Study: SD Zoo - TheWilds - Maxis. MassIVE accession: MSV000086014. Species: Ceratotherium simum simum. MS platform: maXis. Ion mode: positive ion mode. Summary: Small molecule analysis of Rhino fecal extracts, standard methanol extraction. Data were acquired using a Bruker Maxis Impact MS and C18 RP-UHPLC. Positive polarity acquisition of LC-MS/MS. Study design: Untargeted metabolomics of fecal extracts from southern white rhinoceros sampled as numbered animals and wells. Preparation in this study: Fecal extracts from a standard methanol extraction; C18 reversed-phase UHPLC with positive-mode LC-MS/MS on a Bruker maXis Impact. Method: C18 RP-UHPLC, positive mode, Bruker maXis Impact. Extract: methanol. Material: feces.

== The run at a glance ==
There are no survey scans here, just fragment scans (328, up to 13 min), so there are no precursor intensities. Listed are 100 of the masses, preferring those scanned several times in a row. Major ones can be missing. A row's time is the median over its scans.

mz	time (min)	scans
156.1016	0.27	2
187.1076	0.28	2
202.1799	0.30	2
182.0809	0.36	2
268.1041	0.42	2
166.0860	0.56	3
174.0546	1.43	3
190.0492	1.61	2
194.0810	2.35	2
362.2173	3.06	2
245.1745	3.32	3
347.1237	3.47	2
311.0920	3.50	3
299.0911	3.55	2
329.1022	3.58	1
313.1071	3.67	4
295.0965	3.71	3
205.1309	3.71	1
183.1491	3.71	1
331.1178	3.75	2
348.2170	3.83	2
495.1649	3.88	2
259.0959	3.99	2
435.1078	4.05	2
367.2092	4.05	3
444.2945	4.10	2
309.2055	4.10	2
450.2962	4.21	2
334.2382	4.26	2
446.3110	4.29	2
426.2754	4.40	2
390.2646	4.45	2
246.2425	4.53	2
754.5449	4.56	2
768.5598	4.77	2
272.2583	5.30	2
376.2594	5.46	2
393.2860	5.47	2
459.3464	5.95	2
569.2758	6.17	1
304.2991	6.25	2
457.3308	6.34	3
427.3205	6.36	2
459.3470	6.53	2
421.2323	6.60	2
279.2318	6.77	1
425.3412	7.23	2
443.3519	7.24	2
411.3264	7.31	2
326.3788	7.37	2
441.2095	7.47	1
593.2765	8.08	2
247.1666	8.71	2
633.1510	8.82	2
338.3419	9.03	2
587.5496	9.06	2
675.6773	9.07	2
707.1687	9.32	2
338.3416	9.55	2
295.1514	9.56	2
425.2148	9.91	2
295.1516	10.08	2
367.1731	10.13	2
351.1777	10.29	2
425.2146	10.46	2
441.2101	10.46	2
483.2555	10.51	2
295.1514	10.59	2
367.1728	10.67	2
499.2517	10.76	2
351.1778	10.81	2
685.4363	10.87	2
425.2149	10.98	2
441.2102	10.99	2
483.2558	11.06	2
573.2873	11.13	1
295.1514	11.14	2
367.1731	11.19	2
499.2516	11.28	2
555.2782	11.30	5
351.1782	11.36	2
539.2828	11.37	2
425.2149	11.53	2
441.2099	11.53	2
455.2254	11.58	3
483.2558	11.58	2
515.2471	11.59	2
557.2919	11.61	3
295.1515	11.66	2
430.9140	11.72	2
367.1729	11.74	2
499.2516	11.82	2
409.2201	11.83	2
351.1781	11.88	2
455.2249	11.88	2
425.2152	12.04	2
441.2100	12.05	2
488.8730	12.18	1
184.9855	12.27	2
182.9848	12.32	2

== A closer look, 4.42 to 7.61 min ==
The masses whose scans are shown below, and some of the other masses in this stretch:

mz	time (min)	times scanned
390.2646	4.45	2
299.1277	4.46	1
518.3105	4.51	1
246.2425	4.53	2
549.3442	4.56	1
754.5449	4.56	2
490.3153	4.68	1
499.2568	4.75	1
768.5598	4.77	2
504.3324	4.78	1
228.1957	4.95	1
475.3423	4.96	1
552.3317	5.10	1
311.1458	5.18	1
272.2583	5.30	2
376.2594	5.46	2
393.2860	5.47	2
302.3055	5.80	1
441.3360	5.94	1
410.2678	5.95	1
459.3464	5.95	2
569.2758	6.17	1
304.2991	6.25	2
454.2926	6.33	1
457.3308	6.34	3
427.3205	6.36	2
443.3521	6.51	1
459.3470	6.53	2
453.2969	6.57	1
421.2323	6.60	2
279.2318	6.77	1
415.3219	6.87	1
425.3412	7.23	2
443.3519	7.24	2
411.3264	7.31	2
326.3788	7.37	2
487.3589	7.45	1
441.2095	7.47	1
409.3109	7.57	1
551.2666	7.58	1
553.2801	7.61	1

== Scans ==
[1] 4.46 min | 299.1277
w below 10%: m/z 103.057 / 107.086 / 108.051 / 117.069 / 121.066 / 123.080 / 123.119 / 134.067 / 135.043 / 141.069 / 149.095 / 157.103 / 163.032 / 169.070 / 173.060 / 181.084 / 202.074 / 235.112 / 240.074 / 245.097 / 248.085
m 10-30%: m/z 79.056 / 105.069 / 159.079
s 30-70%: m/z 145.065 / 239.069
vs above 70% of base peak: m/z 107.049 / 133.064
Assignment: [M+H]+ of C18H18O4, probably Enterolactone, O=C1OCC(Cc2cccc(O)c2)C1Cc1cccc(O)c1. (p = 0.87). Likely class: Furanoid lignans.
Ranked candidates for C18H18O4 [M+H]+:
0.87 Enterolactone, O=C1OCC(Cc2cccc(O)c2)C1Cc1cccc(O)c1
0.13 not listed
Fragment ions:
105.069 = C8H9+ (C10H10O4 lost)
107.049 = C7H7O+ (C11H12O3 lost)
107.086 = C8H11+ (C10H8O4 lost)
117.069 = C9H9+ (C9H10O4 lost)
123.080 = C8H11O+ (C10H8O3 lost)
133.064 = C9H9O+ (C9H10O3 lost)
141.069 = C11H9+ (C7H10O4 lost)
145.065 = C10H9O+ (C8H10O3 lost)
149.095 = C10H13O+ (C8H6O3 lost)
173.060 = C11H9O2+ (C7H10O2 lost)
235.112 = C17H15O+ (CH2O2 + H2O lost)
245.097 = C18H13O+ (3 H2O lost)

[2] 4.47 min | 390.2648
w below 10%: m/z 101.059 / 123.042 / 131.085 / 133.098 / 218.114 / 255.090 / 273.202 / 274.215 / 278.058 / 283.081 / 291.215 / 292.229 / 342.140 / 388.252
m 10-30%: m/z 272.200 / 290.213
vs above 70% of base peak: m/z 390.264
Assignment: Ion formula probably C23H36NO4+. A better scan would help confirm this.

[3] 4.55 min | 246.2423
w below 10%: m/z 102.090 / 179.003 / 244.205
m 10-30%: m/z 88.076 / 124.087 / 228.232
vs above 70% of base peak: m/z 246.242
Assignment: Ion formula C14H32NO2+; adduct and structure open.

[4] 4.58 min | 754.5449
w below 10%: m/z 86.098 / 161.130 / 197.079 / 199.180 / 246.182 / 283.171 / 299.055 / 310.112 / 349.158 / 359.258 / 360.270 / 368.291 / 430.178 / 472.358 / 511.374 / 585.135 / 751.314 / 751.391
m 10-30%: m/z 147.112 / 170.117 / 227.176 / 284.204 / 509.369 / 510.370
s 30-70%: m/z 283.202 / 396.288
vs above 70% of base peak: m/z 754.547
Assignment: Low-mass fragments fit 170.117 C9H16NO2+, 147.112 C6H15N2O2+.

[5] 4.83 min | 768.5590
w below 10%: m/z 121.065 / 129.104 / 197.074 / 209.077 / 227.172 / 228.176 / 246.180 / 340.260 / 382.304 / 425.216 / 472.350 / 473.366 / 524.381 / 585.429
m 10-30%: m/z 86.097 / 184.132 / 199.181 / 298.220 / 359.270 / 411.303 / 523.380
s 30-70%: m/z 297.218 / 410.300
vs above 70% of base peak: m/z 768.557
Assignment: Low-mass fragments fit 121.065 C8H9O+, 86.097 C5H12N+. Commonly read as 86.097 (leucine or isoleucine immonium), though other structures fit.

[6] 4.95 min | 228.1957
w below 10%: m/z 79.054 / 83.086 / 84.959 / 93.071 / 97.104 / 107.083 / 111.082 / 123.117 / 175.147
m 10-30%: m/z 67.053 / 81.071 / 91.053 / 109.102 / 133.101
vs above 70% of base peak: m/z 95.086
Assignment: Ion formula C13H26NO2+; adduct and structure open. A better scan would help confirm this. (p = 0.98).
Fragment ions:
67.053 = C5H7+ (C8H19NO2 lost)
79.054 = C6H7+
83.086 = C6H11+ (C7H15NO2 lost)
91.053 = C7H7+
93.071 = C7H9+
95.086 = C7H11+ (C6H15NO2 lost)
109.102 = C8H13+ (C5H13NO2 lost)
123.117 = C9H15+ (C4H11NO2 lost)
133.101 = C10H13+
175.147 = C13H19+ (2 H2O + NH3 lost)

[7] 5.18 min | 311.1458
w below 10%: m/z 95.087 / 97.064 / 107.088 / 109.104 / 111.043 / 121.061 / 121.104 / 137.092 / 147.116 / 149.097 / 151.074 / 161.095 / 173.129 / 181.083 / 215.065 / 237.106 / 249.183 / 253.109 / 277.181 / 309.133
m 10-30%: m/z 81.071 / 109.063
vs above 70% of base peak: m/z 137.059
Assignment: Ion formula probably C14H24NaO6+. The call may need more than this one scan. (p = 0.55).
Fragment ions:
81.071 = C6H9+
109.063 = C5H10NaO+
121.061 = C6H10NaO+ (C8H14O5 lost)
137.059 = C8H9O2+
137.092 = C7H14NaO+ (C7H10O5 lost)
147.116 = C11H15+
151.074 = C7H12NaO2+ (C7H12O4 lost)
161.095 = C11H13O+

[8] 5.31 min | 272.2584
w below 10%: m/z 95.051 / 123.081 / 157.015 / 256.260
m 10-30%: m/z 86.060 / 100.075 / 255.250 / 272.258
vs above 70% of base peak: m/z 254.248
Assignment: Likely formula C16H33NO2 ([M+H]+, ion C16H34NO2+).

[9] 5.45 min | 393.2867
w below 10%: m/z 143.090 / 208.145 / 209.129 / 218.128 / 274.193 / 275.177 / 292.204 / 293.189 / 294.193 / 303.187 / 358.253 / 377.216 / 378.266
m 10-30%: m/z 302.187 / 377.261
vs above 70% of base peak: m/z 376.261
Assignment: Ion formula C21H37N4O3+; adduct and structure open.

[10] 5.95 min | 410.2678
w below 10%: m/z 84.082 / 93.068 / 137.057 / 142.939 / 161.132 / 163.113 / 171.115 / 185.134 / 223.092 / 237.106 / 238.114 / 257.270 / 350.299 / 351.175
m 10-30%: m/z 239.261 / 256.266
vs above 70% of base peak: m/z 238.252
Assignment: Tentatively the lipid LPE O-14:1 (C19H40NO6P, [M+H]+). A better scan would help confirm this. (p = 0.68).
Fragment ions:
161.132 = C12H17+
238.252 = C16H32N+ (C3H9O6P lost)

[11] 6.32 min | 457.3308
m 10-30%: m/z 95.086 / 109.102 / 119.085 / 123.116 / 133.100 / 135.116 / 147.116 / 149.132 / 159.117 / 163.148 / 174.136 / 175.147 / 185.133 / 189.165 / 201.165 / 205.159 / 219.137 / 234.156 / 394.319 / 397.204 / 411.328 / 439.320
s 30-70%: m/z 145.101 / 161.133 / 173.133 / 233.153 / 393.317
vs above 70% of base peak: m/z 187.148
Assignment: Likely formula C29H44O4 ([M+H]+, ion C29H45O4+). (p = 0.85).
Ranked candidates for C29H44O4 [M+H]+:
0.19 30-Norhederagenin, C=C1CCC2(C(=O)O)CCC3(C)C(=CCC4C5(C)CCC(O)C(C)(CO)C5CCC43C)C2C1
0.04 CC1CCCC2(C(=O)O)CCC3(C)C(=CCC4C5(C)CC(O)C(=O)C(C)(C)C5CCC43C)C12
0.77 not listed
Fragment ions:
95.086 = C7H11+
109.102 = C8H13+
119.085 = C9H11+
123.116 = C9H15+
133.100 = C10H13+
135.116 = C10H15+
145.101 = C11H13+
147.116 = C11H15+
149.132 = C11H17+
159.117 = C12H15+
161.133 = C12H17+
163.148 = C12H19+
175.147 = C13H19+
185.133 = C14H17+
187.148 = C14H19+
205.159 = C14H21O+
219.137 = C14H19O2+
233.153 = C15H21O2+
439.320 = C29H43O3+ (H2O lost)

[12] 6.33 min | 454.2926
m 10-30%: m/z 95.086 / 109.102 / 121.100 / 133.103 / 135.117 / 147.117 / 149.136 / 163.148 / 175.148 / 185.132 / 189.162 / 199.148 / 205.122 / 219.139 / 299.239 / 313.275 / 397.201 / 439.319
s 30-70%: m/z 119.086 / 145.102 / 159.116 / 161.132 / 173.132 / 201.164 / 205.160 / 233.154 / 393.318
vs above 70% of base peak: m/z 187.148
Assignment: Tentatively the lipid LPE 16:0 (C21H44NO7P, [M+H]+). (p = 0.61).
Fragment ions:
95.086 = C7H11+
119.086 = C9H11+
121.100 = C9H13+
135.117 = C10H15+
145.102 = C11H13+
147.117 = C11H15+
159.116 = C12H15+
161.132 = C12H17+
163.148 = C12H19+
173.132 = C13H17+
175.148 = C13H19+
185.132 = C14H17+
187.148 = C14H19+
189.162 = C14H21+
199.148 = C15H19+
201.164 = C15H21+
205.122 = C13H17O2+

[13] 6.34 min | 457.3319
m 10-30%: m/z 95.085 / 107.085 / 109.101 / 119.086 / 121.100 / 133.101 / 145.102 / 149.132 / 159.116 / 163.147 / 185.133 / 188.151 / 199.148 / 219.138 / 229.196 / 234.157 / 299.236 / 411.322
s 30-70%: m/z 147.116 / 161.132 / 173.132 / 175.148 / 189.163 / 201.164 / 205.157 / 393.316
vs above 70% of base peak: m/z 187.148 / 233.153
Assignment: Likely formula C29H44O4 ([M+H]+, ion C29H45O4+). (p = 0.85).
Ranked candidates for C29H44O4 [M+H]+:
0.19 30-Norhederagenin, C=C1CCC2(C(=O)O)CCC3(C)C(=CCC4C5(C)CCC(O)C(C)(CO)C5CCC43C)C2C1
0.04 CC1CCCC2(C(=O)O)CCC3(C)C(=CCC4C5(C)CC(O)C(=O)C(C)(C)C5CCC43C)C12
0.77 not listed
Fragment ions:
95.085 = C7H11+
107.085 = C8H11+
109.101 = C8H13+
119.086 = C9H11+
121.100 = C9H13+
133.101 = C10H13+
147.116 = C11H15+
149.132 = C11H17+
159.116 = C12H15+
161.132 = C12H17+
173.132 = C13H17+
175.148 = C13H19+
187.148 = C14H19+
189.163 = C14H21+
199.148 = C15H19+
201.164 = C15H21+
205.157 = C14H21O+
219.138 = C14H19O2+
233.153 = C15H21O2+
299.236 = C21H31O+ (C8H14O3 lost)

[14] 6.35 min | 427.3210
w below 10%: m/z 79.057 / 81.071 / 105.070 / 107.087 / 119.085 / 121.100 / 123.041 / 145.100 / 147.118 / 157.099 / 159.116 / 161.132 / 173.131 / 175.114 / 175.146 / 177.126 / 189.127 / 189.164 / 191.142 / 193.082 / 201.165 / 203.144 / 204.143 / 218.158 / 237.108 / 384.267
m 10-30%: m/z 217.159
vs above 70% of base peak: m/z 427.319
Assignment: Ion formula probably C28H43O3+.

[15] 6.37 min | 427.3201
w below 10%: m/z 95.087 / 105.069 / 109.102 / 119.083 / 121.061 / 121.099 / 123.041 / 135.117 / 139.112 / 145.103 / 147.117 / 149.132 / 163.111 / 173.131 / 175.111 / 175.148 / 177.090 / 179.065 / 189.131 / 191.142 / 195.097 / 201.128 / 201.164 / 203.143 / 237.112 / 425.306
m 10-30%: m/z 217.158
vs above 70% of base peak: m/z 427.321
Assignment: Ion formula probably C28H43O3+. (p = 0.83).
Fragment ions:
105.069 = C8H9+
135.117 = C10H15+
139.112 = C9H15O+
147.117 = C11H15+
149.132 = C11H17+
163.111 = C11H15O+
175.111 = C12H15O+
175.148 = C13H19+
177.090 = C11H13O2+
191.142 = C13H19O+
201.164 = C15H21+
203.143 = C14H19O+
217.158 = C15H21O+
427.321 = precursor

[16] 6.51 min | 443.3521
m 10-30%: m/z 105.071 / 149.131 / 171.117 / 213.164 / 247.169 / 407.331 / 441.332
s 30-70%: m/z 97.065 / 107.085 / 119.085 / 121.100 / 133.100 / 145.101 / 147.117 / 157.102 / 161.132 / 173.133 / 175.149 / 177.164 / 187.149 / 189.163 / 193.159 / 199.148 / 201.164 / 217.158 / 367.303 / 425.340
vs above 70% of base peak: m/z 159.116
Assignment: Likely formula C29H46O3 ([M+H]+, ion C29H47O3+). (p = 0.80).
Fragment ions:
97.065 = C6H9O+
107.085 = C8H11+
119.085 = C9H11+
121.100 = C9H13+
133.100 = C10H13+
145.101 = C11H13+
147.117 = C11H15+
149.131 = C11H17+
157.102 = C12H13+
159.116 = C12H15+
161.132 = C12H17+
171.117 = C13H15+
173.133 = C13H17+
175.149 = C13H19+
177.164 = C13H21+
189.163 = C14H21+
193.159 = C13H21O+
199.148 = C15H19+
201.164 = C15H21+
213.164 = C16H21+
217.158 = C15H21O+
247.169 = C16H23O2+ (C13H24O lost)
407.331 = C29H43O+ (2 H2O lost)
425.340 = C29H45O2+ (H2O lost)

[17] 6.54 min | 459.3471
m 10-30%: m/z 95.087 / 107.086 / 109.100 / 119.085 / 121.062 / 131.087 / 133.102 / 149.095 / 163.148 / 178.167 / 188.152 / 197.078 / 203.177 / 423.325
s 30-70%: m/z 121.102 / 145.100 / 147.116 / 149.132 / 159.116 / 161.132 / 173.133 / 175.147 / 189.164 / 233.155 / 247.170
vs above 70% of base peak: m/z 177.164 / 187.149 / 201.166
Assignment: Likely formula C29H46O4 ([M+H]+, ion C29H47O4+). (p = 0.97).
Fragment ions:
107.086 = C8H11+
109.100 = C8H13+
119.085 = C9H11+
121.102 = C9H13+
133.102 = C10H13+
147.116 = C11H15+
149.095 = C10H13O+
149.132 = C11H17+
159.116 = C12H15+
161.132 = C12H17+
163.148 = C12H19+
173.133 = C13H17+
175.147 = C13H19+
187.149 = C14H19+
189.164 = C14H21+
423.325 = C29H43O2+ (2 H2O lost)

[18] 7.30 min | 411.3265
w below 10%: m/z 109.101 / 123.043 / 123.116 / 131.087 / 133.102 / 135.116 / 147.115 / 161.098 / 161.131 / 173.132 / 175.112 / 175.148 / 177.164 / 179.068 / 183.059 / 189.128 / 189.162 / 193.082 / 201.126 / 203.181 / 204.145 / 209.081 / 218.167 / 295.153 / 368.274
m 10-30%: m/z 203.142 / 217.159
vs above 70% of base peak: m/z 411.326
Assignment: Ion formula probably C28H43O2+. A better scan would help confirm this. (p = 0.77).
Fragment ions:
109.101 = C8H13+
123.116 = C9H15+
133.102 = C10H13+
135.116 = C10H15+
173.132 = C13H17+
175.112 = C12H15O+
175.148 = C13H19+
189.128 = C13H17O+
201.126 = C14H17O+
203.142 = C14H19O+
217.159 = C15H21O+ (C13H22O lost)
411.326 = precursor

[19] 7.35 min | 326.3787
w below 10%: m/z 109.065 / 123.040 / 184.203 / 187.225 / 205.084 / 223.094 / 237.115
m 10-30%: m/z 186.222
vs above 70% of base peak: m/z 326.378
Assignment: Tentatively Didecyl-dimethylammonium, CCCCCCCCCC[N+](C)(C)CCCCCCCCCC or a related isomer (C22H48N, [M]+). (p = 0.61). Likely class: Organonitrogen compounds. A better scan would help confirm this.
Fragment ions:
186.222 = C12H28N+ (C10H20 lost)
326.378 = precursor

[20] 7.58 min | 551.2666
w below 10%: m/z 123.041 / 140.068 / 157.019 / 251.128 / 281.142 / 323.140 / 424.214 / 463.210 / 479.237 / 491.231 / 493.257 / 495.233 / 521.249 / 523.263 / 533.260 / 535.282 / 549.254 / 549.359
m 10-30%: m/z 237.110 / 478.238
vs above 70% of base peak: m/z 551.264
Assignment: Ion formula probably C33H35N4O4+. A better scan would help confirm this.

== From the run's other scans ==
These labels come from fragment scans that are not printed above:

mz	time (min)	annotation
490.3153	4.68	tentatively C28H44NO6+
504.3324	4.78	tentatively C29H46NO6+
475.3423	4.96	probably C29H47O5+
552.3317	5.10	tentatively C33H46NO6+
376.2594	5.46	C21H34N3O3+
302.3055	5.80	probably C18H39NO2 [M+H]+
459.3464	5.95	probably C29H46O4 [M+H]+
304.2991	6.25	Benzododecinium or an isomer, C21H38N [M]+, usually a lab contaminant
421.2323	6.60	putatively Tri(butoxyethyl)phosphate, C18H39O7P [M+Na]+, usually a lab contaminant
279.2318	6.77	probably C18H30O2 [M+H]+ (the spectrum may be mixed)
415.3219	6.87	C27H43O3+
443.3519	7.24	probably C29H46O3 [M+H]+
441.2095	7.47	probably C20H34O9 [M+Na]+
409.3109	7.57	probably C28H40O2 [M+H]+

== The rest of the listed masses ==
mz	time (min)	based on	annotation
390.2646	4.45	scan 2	tentatively C23H36NO4+
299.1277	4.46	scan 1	likely Enterolactone, C18H18O4 [M+H]+
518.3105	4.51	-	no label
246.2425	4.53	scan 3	probably C14H32NO2+
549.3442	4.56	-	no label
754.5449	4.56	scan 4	no label
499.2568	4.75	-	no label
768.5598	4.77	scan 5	no label
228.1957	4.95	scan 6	probably C13H26NO2+
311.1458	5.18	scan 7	tentatively C14H24NaO6+
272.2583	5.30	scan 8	probably C16H33NO2 [M+H]+
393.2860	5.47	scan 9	probably C21H37N4O3+
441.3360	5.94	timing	probably [M+H-H2O]+ of the molecule that gives 459.3464 (C29H46O4)
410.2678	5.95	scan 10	tentatively LPE O-14:1, C19H40NO6P [M+H]+
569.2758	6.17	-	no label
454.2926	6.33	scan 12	tentatively LPE 16:0, C21H44NO7P [M+H]+
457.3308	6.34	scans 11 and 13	probably C29H44O4 [M+H]+
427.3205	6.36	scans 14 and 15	tentatively C28H43O3+
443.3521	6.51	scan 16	probably C29H46O3 [M+H]+
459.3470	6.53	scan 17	probably C29H46O4 [M+H]+
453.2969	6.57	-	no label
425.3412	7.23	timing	probably [M+H-H2O]+ of the molecule that gives 443.3519 (C29H46O3)
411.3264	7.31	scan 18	tentatively C28H43O2+
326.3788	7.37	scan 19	tentatively Didecyl-dimethylammonium or an isomer, C22H48N [M]+, usually a lab contaminant
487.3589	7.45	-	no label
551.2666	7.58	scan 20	tentatively C33H35N4O4+
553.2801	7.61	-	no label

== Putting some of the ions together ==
- At 5.95 min, 2 masses probably come from one molecule, C29H46O4: 459.3464 [M+H]+ and 441.3360 [M+H-H2O]+.
- At 7.24 min, 2 masses probably come from one molecule, C29H46O3: 443.3519 [M+H]+ and 425.3412 [M+H-H2O]+.